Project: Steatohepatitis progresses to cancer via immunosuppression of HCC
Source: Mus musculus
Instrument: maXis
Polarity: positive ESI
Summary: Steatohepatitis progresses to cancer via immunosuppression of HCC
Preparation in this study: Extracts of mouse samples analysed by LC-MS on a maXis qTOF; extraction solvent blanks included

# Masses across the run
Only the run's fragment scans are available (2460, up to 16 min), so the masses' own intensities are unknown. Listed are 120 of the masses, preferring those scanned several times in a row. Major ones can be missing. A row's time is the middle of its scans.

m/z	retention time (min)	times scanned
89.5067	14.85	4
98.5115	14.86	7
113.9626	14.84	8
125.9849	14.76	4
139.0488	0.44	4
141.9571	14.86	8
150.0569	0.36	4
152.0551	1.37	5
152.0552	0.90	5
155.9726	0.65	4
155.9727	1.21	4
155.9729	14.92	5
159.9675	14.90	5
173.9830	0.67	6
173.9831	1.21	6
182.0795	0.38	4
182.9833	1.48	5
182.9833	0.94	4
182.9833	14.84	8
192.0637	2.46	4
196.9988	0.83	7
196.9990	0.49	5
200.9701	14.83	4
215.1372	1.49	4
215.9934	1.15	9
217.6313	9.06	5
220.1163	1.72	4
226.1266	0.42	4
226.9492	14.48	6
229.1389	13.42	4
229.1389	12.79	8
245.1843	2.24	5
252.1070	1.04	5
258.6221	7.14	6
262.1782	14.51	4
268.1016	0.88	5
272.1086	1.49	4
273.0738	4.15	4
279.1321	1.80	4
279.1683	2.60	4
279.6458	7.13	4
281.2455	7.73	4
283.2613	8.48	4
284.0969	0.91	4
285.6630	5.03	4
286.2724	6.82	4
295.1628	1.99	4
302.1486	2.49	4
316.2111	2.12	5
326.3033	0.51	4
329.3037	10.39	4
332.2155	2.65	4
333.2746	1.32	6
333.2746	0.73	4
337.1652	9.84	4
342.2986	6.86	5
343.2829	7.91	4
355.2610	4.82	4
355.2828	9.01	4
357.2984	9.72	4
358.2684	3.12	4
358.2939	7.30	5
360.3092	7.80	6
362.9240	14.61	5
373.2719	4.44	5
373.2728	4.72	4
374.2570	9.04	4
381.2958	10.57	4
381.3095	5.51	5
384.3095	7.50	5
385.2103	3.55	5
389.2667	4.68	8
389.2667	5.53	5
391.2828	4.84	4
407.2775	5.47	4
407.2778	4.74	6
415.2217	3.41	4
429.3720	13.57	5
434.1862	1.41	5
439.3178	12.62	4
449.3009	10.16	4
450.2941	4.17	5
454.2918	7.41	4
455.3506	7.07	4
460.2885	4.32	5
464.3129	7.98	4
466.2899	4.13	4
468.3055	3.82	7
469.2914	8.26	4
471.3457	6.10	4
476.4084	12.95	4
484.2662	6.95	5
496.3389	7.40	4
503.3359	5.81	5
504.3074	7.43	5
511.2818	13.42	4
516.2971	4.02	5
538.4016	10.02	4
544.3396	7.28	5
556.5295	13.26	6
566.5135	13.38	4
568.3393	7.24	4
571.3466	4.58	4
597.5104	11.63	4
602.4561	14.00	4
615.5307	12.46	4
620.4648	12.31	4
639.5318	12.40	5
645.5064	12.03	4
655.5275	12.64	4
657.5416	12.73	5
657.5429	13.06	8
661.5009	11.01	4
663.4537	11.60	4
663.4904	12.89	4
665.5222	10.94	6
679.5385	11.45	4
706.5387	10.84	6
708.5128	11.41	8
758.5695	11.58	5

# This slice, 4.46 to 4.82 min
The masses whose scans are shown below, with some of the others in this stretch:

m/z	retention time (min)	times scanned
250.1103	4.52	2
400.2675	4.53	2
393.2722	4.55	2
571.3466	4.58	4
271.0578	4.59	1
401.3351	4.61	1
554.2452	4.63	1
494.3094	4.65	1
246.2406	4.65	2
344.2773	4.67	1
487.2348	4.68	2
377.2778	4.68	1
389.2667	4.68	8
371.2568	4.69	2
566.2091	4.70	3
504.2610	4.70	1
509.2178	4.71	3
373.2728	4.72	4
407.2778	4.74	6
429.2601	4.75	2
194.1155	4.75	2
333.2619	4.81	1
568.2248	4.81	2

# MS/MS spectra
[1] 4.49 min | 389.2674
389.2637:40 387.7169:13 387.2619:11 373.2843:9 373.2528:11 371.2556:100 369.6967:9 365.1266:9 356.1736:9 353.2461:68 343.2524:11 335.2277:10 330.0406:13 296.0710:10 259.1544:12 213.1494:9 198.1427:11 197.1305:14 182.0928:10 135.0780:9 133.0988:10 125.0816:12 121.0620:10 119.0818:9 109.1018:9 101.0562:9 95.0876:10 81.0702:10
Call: Ion formula C24H37O4+; adduct and structure open. Likely class: Steroids and steroid derivatives.
Structure candidates for C24H36O4 [M+H]+, most likely first:
  3,12-Diketocholanic acid, CC(CCC(=O)O)C1CCC2C3CCC4CC(=O)CCC4(C)C3CC(=O)C12C, p=19%
  3beta-Hydroxy-11-oxo-5beta-chol-8-en-24-oic Acid, CC(CCC(=O)O)C1CCC2C3=C(C(=O)CC21C)C1(C)CCC(O)CC1CC3, p=5%
  3alpha-Hydroxy-15-oxo-5beta-chol-8-en-24-oic Acid, CC(CCC(=O)O)C1CC(=O)C2C3=C(CCC21C)C1(C)CCC(O)CC1CC3, p=5%
  7alpha-hydroxy-3-oxochol-4-en-24-oate, CC(CCC(=O)O)C1CCC2C3C(O)CC4=CC(=O)CCC4(C)C3CCC12C, p=5%
  none of these, p=66%
Peaks:
  m/z 81.0702 C6H9+
  m/z 133.0988 C10H13+
  m/z 135.0780 C9H11O+
  m/z 197.1305 C15H17+
  m/z 353.2461 C24H33O2+
  m/z 371.2556 C24H35O3+
  m/z 389.2637 precursor

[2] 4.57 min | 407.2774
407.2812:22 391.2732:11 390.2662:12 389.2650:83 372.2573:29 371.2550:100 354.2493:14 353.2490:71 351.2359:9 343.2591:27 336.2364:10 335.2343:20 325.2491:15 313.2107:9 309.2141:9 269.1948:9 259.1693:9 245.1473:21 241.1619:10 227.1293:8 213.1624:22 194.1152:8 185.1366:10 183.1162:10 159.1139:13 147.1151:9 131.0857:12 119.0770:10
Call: [M+H]+ of C24H38O5; probably 3-alpha-7-beta-12-keto, CC(CCC(=O)O)C1CCC2C3C(O)CC4CC(O)CCC4(C)C3CC(=O)C12C or a near isomer. Likely class: Steroids and steroid derivatives.
Structure candidates for C24H38O5 [M+H]+, most likely first:
  3-alpha-7-beta-12-keto, CC(CCC(=O)O)C1CCC2C3C(O)CC4CC(O)CCC4(C)C3CC(=O)C12C, p=18%
  CC(CCC(=O)O)C1CCC2C3C(=O)CC4CC(O)CCC4(C)C3C(O)CC12C, p=9%
  3alpha,12beta-Dihydroxy-11-oxo-5beta-cholan-24-oic Acid, CC(CCC(=O)O)C1CCC2C3CCC4CC(O)CCC4(C)C3C(=O)C(O)C12C, p=8%
  CC(CCC(=O)O)C1CC(=O)C2C3CCC4CC(O)CCC4(C)C3CC(O)C12C, p=3%
  none of these, p=62%
Peaks:
  m/z 131.0857 C10H11+
  m/z 147.1151 C11H15+
  m/z 183.1162 C14H15+
  m/z 213.1624 C16H21+
  m/z 259.1693 C17H23O2+
  m/z 313.2107 C21H29O2+
  m/z 325.2491 C23H33O+
  m/z 335.2343 C24H31O+
  m/z 343.2591 C23H35O2+
  m/z 371.2550 C24H35O3+
  m/z 389.2650 C24H37O4+

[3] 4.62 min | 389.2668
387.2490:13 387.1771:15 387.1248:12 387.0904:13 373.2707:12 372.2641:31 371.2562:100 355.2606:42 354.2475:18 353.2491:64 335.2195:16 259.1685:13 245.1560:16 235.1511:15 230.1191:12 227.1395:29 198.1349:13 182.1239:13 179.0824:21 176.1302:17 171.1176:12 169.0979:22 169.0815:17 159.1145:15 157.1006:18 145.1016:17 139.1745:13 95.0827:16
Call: Elutes with scan 2, and together they fit one molecule, C24H38O5, as [M+H]+ there and [M+H-H2O]+ here. The ion is then C24H37O4+.

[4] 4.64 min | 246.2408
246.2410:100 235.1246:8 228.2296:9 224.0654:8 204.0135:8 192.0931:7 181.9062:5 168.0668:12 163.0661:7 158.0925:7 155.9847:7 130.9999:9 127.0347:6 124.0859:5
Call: Ion formula C14H32NO2+; adduct and structure open. This scan alone may not settle the call.

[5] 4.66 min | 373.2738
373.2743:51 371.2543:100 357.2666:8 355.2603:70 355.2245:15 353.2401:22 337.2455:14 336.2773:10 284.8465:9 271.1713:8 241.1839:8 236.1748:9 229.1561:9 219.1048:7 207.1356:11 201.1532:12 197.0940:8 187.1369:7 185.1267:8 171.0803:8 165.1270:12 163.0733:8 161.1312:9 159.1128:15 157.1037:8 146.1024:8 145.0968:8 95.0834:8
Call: Tentative composition C24H37O3+. Possibly formed in the source. Some main peaks are unassigned, so the spectrum may be mixed.

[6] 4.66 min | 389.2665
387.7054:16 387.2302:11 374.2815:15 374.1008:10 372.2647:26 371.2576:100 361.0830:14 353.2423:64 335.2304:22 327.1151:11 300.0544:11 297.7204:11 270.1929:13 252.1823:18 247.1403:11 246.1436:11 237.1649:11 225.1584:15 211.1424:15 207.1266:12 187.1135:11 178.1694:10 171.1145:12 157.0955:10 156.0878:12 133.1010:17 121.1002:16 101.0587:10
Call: Appears at about the same time as scan 2, and the two masses fit one molecule, C24H38O5, as [M+H]+ there and [M+H-H2O]+ here. So this ion is probably C24H37O4+.

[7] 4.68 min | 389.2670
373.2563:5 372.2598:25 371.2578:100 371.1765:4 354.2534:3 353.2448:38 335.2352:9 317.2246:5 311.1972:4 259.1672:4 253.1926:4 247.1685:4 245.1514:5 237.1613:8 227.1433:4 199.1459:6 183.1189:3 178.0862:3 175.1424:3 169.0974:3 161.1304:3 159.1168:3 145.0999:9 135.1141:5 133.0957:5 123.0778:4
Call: Appears at about the same time as scan 2, and the two masses fit one molecule, C24H38O5, as [M+H]+ there and [M+H-H2O]+ here. The ion is then C24H37O4+.
Peaks:
  m/z 145.0999 C11H13+
  m/z 199.1459 C15H19+
  m/z 245.1514 C16H21O2+
  m/z 247.1685 C16H23O2+
  m/z 253.1926 C19H25+
  m/z 259.1672 C17H23O2+
  m/z 311.1972 C21H27O2+
  m/z 317.2246 C24H29+
  m/z 335.2352 C24H31O+
  m/z 353.2448 C24H33O2+
  m/z 371.2578 C24H35O3+

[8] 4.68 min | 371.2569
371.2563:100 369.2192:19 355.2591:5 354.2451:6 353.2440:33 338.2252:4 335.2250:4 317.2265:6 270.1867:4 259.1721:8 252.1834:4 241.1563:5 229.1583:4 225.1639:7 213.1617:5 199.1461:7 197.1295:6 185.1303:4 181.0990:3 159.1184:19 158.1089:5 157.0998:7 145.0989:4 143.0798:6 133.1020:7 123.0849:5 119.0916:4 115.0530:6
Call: Appears at about the same time as scan 2, and the two masses fit one molecule, C24H38O5, as [M+H]+ there and [M+H-2H2O]+ here. So this ion is probably C24H35O3+.
Peaks:
  m/z 115.0530 C9H7+
  m/z 145.0989 C11H13+
  m/z 157.0998 C12H13+
  m/z 181.0990 C14H13+
  m/z 185.1303 C14H17+
  m/z 197.1295 C15H17+
  m/z 199.1461 C15H19+
  m/z 213.1617 C16H21+
  m/z 225.1639 C17H21+
  m/z 229.1583 C16H21O+
  m/z 241.1563 C17H21O+
  m/z 317.2265 C24H29+
  m/z 353.2440 C24H33O2+
  m/z 371.2563 precursor

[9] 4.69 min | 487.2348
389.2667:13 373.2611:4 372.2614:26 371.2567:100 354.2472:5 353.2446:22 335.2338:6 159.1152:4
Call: C24H39O8S+; most likely C24H38O8S as [M+H]+. No structure assigned. Likely class: Steroids and steroid derivatives.
Structure candidates for C24H38O8S [M+H]+, most likely first:
  CC(CCC(=O)O)C1CCC2C3C(OS(=O)(=O)O)CC4CC(=O)CCC4(C)C3CC(O)C12C, p=32%
  CC(CCC(=O)O)C1CCC2C3C(O)CC4CC(=O)CCC4(C)C3CC(OS(=O)(=O)O)C12C (in silico), p=4%
  CC(CCC(=O)O)C1CCC2C3C(O)C=C4CC(OS(=O)(=O)O)CCC4(C)C3CC(O)C12C (in silico), p=3%
  none of these, p=61%
Peaks:
  m/z 353.2446 C21H37O2S+
  m/z 371.2567 C21H39O3S+
  m/z 389.2667 C24H37O4+

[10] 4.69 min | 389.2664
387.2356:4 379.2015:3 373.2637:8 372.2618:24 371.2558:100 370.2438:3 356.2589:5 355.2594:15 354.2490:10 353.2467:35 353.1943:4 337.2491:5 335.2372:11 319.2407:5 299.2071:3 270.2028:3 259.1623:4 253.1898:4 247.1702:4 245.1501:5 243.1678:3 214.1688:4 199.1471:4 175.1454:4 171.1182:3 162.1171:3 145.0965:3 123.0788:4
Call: Elutes with scan 2, and the two masses fit one molecule, C24H38O5, as [M+H]+ there and [M+H-H2O]+ here. So this ion is probably C24H37O4+.
Peaks:
  m/z 245.1501 C16H21O2+
  m/z 335.2372 C24H31O+
  m/z 353.2467 C24H33O2+
  m/z 371.2558 C24H35O3+

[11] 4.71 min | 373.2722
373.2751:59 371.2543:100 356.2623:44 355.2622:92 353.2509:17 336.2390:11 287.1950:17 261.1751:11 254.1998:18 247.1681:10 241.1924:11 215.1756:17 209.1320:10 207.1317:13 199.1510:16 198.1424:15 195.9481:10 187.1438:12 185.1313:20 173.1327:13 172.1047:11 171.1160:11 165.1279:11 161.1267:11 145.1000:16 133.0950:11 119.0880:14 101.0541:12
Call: By mass alone: 171.1160 C13H15+, 145.1000 C11H13+, 133.0950 C5H13N2O2+.

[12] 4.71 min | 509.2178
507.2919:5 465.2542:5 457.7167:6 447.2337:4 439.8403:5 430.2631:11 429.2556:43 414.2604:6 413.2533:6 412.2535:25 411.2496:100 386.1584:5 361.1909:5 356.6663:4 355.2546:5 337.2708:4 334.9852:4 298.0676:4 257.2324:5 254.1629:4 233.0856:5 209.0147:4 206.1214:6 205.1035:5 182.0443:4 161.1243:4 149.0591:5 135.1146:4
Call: Appears at about the same time as scan 9, and the two masses fit one molecule, C24H38O8S, as [M+H]+ there and [M+Na]+ here. So this ion is probably C24H38NaO8S+.
Structure candidates for C24H38O8S [M+Na]+, most likely first:
  CC(CCC(=O)O)C1CCC2C3C(O)CC4CC(OS(=O)(=O)O)CCC4(C)C3CC(=O)C12C (in silico), p=13%
  CC(CCC(=O)O)C1CCC2C3C(OS(=O)(=O)O)CC4CC(=O)CCC4(C)C3CC(O)C12C, p=13%
  CC(CCC(=O)O)C1CCC2C3C(=O)CC4CC(O)CCC4(C)C3CC(OS(=O)(=O)O)C12C (in silico), p=3%
  none of these, p=71%
Peaks:
  m/z 149.0591 C9H9O2+
  m/z 355.2546 C22H36NaO2+
  m/z 411.2496 C24H36NaO4+
  m/z 429.2556 C24H38NaO5+

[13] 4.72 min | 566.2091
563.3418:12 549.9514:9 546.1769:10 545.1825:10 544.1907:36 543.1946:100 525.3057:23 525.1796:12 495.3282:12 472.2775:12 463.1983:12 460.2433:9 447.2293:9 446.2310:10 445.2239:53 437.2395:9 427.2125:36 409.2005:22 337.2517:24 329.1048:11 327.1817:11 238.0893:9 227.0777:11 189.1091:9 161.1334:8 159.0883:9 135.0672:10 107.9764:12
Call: No confident match or formula.

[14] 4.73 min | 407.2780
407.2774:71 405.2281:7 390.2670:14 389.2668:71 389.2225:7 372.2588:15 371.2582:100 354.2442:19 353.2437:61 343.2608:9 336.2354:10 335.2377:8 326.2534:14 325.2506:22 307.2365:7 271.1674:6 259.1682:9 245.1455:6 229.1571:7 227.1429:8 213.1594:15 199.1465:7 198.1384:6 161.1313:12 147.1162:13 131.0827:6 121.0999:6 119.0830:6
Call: Ion formula C24H39O5+; adduct and structure open. Likely class: Steroids and steroid derivatives.
Peaks:
  m/z 121.0999 C9H13+
  m/z 147.1162 C11H15+
  m/z 161.1313 C12H17+
  m/z 199.1465 C15H19+
  m/z 229.1571 C16H21O+
  m/z 259.1682 C17H23O2+
  m/z 307.2365 C23H31+
  m/z 325.2506 C23H33O+
  m/z 343.2608 C23H35O2+
  m/z 353.2437 C24H33O2+
  m/z 371.2582 C24H35O3+
  m/z 389.2668 C24H37O4+
  m/z 407.2774 precursor

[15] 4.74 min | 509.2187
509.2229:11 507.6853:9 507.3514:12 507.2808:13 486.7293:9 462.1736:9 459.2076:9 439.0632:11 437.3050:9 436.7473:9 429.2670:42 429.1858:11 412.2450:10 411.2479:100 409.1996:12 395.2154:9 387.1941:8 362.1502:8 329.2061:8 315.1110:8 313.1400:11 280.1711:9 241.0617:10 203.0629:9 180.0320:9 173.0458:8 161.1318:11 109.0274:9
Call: Appears at about the same time as scan 9, and together they fit one molecule, C24H38O8S, as [M+H]+ there and [M+Na]+ here. That would make the ion C24H38NaO8S+.
Peaks:
  m/z 109.0274 C6H5O2+
  m/z 161.1318 C12H17+
  m/z 315.1110 C11H23O8S+
  m/z 411.2479 C24H36NaO4+

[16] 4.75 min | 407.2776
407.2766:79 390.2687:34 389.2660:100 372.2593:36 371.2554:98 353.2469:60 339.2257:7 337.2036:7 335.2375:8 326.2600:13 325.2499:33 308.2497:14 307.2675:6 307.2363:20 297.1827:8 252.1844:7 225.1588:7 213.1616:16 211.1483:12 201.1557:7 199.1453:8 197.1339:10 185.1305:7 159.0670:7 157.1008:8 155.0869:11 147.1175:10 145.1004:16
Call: Ion formula C24H39O5+; adduct and structure open. Likely class: Steroids and steroid derivatives.
Peaks:
  m/z 145.1004 C11H13+
  m/z 157.1008 C12H13+
  m/z 185.1305 C14H17+
  m/z 199.1453 C15H19+
  m/z 211.1483 C16H19+
  m/z 213.1616 C16H21+
  m/z 325.2499 C23H33O+
  m/z 339.2257 C23H31O2+
  m/z 353.2469 C24H33O2+
  m/z 371.2554 C24H35O3+
  m/z 389.2660 C24H37O4+
  m/z 407.2766 precursor

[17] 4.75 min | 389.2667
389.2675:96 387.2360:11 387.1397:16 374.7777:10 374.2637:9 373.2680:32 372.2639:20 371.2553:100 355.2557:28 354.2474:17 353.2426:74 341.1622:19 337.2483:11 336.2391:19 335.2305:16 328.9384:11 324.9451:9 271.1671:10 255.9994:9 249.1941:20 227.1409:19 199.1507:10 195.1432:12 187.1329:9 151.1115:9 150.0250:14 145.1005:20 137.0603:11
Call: Comes out with scan 2, and the two masses fit one molecule, C24H38O5, as [M+H]+ there and [M+H-H2O]+ here. So this ion is probably C24H37O4+.
Structure candidates for C24H36O4 [M+H]+, most likely first:
  3,12-Diketocholanic acid, CC(CCC(=O)O)C1CCC2C3CCC4CC(=O)CCC4(C)C3CC(=O)C12C, p=10%
  3beta-Hydroxy-7-oxochol-5-en-24-oic Acid, CC(CCC(=O)O)C1CCC2C3C(=O)C=C4CC(O)CCC4(C)C3CCC12C, p=4%
  3beta-Hydroxy-11-oxo-5beta-chol-8-en-24-oic Acid, CC(CCC(=O)O)C1CCC2C3=C(C(=O)CC21C)C1(C)CCC(O)CC1CC3, p=4%
  none of these, p=82%
Peaks:
  m/z 145.1005 C11H13+
  m/z 151.1115 C10H15O+
  m/z 187.1329 C10H19O3+
  m/z 227.1409 C16H19O+
  m/z 271.1671 C18H23O2+
  m/z 353.2426 C24H33O2+
  m/z 371.2553 C24H35O3+
  m/z 389.2675 precursor

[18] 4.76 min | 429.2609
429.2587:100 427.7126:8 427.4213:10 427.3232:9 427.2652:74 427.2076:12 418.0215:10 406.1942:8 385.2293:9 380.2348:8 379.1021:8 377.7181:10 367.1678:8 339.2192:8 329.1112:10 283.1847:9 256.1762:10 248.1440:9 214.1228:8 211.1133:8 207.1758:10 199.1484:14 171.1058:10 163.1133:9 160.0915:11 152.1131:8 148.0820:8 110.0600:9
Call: Comes out with scan 2, and together they fit one molecule, C24H38O5, as [M+H]+ there and [M+Na]+ here. So this ion is probably C24H38NaO5+.

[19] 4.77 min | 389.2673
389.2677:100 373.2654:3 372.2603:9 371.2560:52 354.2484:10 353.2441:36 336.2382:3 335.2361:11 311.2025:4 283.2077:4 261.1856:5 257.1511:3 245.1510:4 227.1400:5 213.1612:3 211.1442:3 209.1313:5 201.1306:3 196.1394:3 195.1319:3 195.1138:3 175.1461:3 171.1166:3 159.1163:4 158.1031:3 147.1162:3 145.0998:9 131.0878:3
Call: Appears at about the same time as scan 2, and together they fit one molecule, C24H38O5, as [M+H]+ there and [M+H-H2O]+ here. Without that clue: Tentatively 7-Ketodeoxycholic acid, CC(CCC(=O)O)C1CCC2C3C(=O)CC4CC(O)CCC4(C)C3CC(O)C12C (C24H38O5, [M+H-H2O]+). Likely class: Steroids and steroid derivatives.
Structure candidates, most likely first:
  7-Ketodeoxycholic acid, CC(CCC(=O)O)C1CCC2C3C(=O)CC4CC(O)CCC4(C)C3CC(O)C12C as [M+H-H2O]+, p=67%
  CC(CCC(=O)O)C1CCC2C3=CCC4CC(O)CCC4(C)C3=CC(O)C21C as [M+H]+, p=4%
  none of these, p=29%
Peaks:
  m/z 145.0998 C11H13+
  m/z 147.1162 C11H15+
  m/z 159.1163 C12H15+
  m/z 171.1166 C13H15+
  m/z 175.1461 C13H19+
  m/z 195.1138 C15H15+
  m/z 209.1313 C16H17+
  m/z 213.1612 C16H21+
  m/z 227.1400 C16H19O+
  m/z 245.1510 C16H21O2+
  m/z 257.1511 C17H21O2+
  m/z 335.2361 C24H31O+
  m/z 353.2441 C24H33O2+
  m/z 371.2560 C24H35O3+
  m/z 389.2677 precursor

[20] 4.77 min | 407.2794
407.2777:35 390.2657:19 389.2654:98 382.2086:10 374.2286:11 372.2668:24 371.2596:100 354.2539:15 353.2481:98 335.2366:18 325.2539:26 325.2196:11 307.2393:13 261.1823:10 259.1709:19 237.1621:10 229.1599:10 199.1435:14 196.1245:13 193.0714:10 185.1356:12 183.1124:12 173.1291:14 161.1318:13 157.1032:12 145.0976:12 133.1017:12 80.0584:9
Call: Ion formula C24H39O5+; adduct and structure open.

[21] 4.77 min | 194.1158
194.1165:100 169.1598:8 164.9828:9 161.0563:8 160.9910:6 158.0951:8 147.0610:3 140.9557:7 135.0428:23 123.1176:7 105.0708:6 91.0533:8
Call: Tentative composition C11H16NO2+. This scan alone may not settle the call.

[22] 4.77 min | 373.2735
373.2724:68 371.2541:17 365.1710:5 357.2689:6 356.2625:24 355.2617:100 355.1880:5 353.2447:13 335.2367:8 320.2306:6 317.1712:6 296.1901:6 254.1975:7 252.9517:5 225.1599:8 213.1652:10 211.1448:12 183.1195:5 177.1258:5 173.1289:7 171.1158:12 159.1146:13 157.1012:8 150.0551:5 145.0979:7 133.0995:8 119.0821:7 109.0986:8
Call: Ion formula C24H37O3+; adduct and structure open. Likely class: Steroids and steroid derivatives.
Peaks:
  m/z 133.0995 C10H13+
  m/z 157.1012 C12H13+
  m/z 159.1146 C12H15+
  m/z 171.1158 C13H15+
  m/z 177.1258 C12H17O+
  m/z 211.1448 C16H19+
  m/z 225.1599 C17H21+
  m/z 355.2617 C24H35O2+
  m/z 373.2724 precursor

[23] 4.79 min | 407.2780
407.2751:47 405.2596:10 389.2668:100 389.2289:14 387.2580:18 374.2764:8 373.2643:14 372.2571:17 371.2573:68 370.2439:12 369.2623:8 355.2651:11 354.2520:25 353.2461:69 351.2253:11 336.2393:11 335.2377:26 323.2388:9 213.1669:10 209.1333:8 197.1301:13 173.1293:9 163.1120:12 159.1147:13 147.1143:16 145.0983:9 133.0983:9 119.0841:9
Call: C24H39O5+; most likely C24H38O5 as [M+H]+. No structure assigned. Likely class: Steroids and steroid derivatives.
Structure candidates for C24H38O5 [M+H]+, most likely first:
  7-Ketodeoxycholic acid, CC(CCC(=O)O)C1CCC2C3C(=O)CC4CC(O)CCC4(C)C3CC(O)C12C, p=18%
  6alpha,7alpha-Dihydroxy-3-oxo-5beta-cholan-24-oic Acid, CC(CCC(=O)O)C1CCC2C3C(O)C(O)C4CC(=O)CCC4(C)C3CCC12C, p=11%
  3alpha,12beta-Dihydroxy-11-oxo-5beta-cholan-24-oic Acid, CC(CCC(=O)O)C1CCC2C3CCC4CC(O)CCC4(C)C3C(=O)C(O)C12C, p=7%
  CC(CCC(=O)O)C1CCC2C3C(O)CC4CC(O)CCC4(C)C3C(=O)CC12C, p=6%
  2beta,3beta-Dihydroxy-6-oxo-5alpha-cholan-24-oic Acid, CC(CCC(=O)O)C1CCC2C3CC(=O)C4CC(O)C(O)CC4(C)C3CCC12C, p=5%
  none of these, p=53%
Peaks:
  m/z 119.0841 C9H11+
  m/z 147.1143 C11H15+
  m/z 159.1147 C12H15+
  m/z 197.1301 C15H17+
  m/z 353.2461 C24H33O2+
  m/z 369.2623 C21H37O5+
  m/z 371.2573 C24H35O3+
  m/z 389.2668 C24H37O4+
  m/z 407.2751 precursor

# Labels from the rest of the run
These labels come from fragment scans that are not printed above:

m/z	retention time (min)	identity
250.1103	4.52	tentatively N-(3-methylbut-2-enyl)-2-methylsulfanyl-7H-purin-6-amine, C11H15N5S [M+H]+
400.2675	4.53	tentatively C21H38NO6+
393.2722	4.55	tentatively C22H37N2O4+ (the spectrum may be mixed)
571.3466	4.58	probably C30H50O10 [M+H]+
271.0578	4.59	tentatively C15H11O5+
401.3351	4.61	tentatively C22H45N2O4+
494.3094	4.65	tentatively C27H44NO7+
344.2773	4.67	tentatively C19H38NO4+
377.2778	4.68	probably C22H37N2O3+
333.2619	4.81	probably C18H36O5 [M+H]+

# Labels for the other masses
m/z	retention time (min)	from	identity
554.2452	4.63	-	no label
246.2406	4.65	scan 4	probably C14H32NO2+
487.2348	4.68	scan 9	probably C24H38O8S [M+H]+
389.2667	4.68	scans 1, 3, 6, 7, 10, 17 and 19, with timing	tentatively 7-Ketodeoxycholic acid, C24H38O5 [M+H-H2O]+, though it may just be [M+H-H2O]+ of the molecule that gives 407.2778 (likely 3-alpha-7-beta-12-keto or an isomer)
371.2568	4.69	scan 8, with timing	probably [M+H-2H2O]+ of the molecule that gives 407.2778 (likely 3-alpha-7-beta-12-keto or an isomer)
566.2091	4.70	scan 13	no label
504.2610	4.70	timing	probably [M+NH4]+ of the molecule that gives 487.2348 (C24H38O8S)
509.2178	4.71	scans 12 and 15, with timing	probably [M+Na]+ of the molecule that gives 487.2348 (C24H38O8S)
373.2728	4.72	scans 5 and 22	tentatively C24H37O3+ (the spectrum may be mixed)
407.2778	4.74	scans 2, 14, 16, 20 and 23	likely 3-alpha-7-beta-12-keto or an isomer, C24H38O5 [M+H]+
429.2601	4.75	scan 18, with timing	probably [M+Na]+ of the molecule that gives 407.2778 (likely 3-alpha-7-beta-12-keto or an isomer)
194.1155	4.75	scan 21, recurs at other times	tentatively C11H16NO2+ (perhaps background, or a peak's tail)
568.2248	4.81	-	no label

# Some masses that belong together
- At 4.68 min, 3 masses probably come from one molecule, C24H38O8S: 487.2348 [M+H]+, 509.2178 [M+Na]+ and 504.2610 [M+NH4]+.
- At 4.74 min, 3 masses probably come from one molecule, likely 3-alpha-7-beta-12-keto or an isomer (C24H38O5): 407.2778 [M+H]+, 429.2601 [M+Na]+ and 371.2568 [M+H-2H2O]+.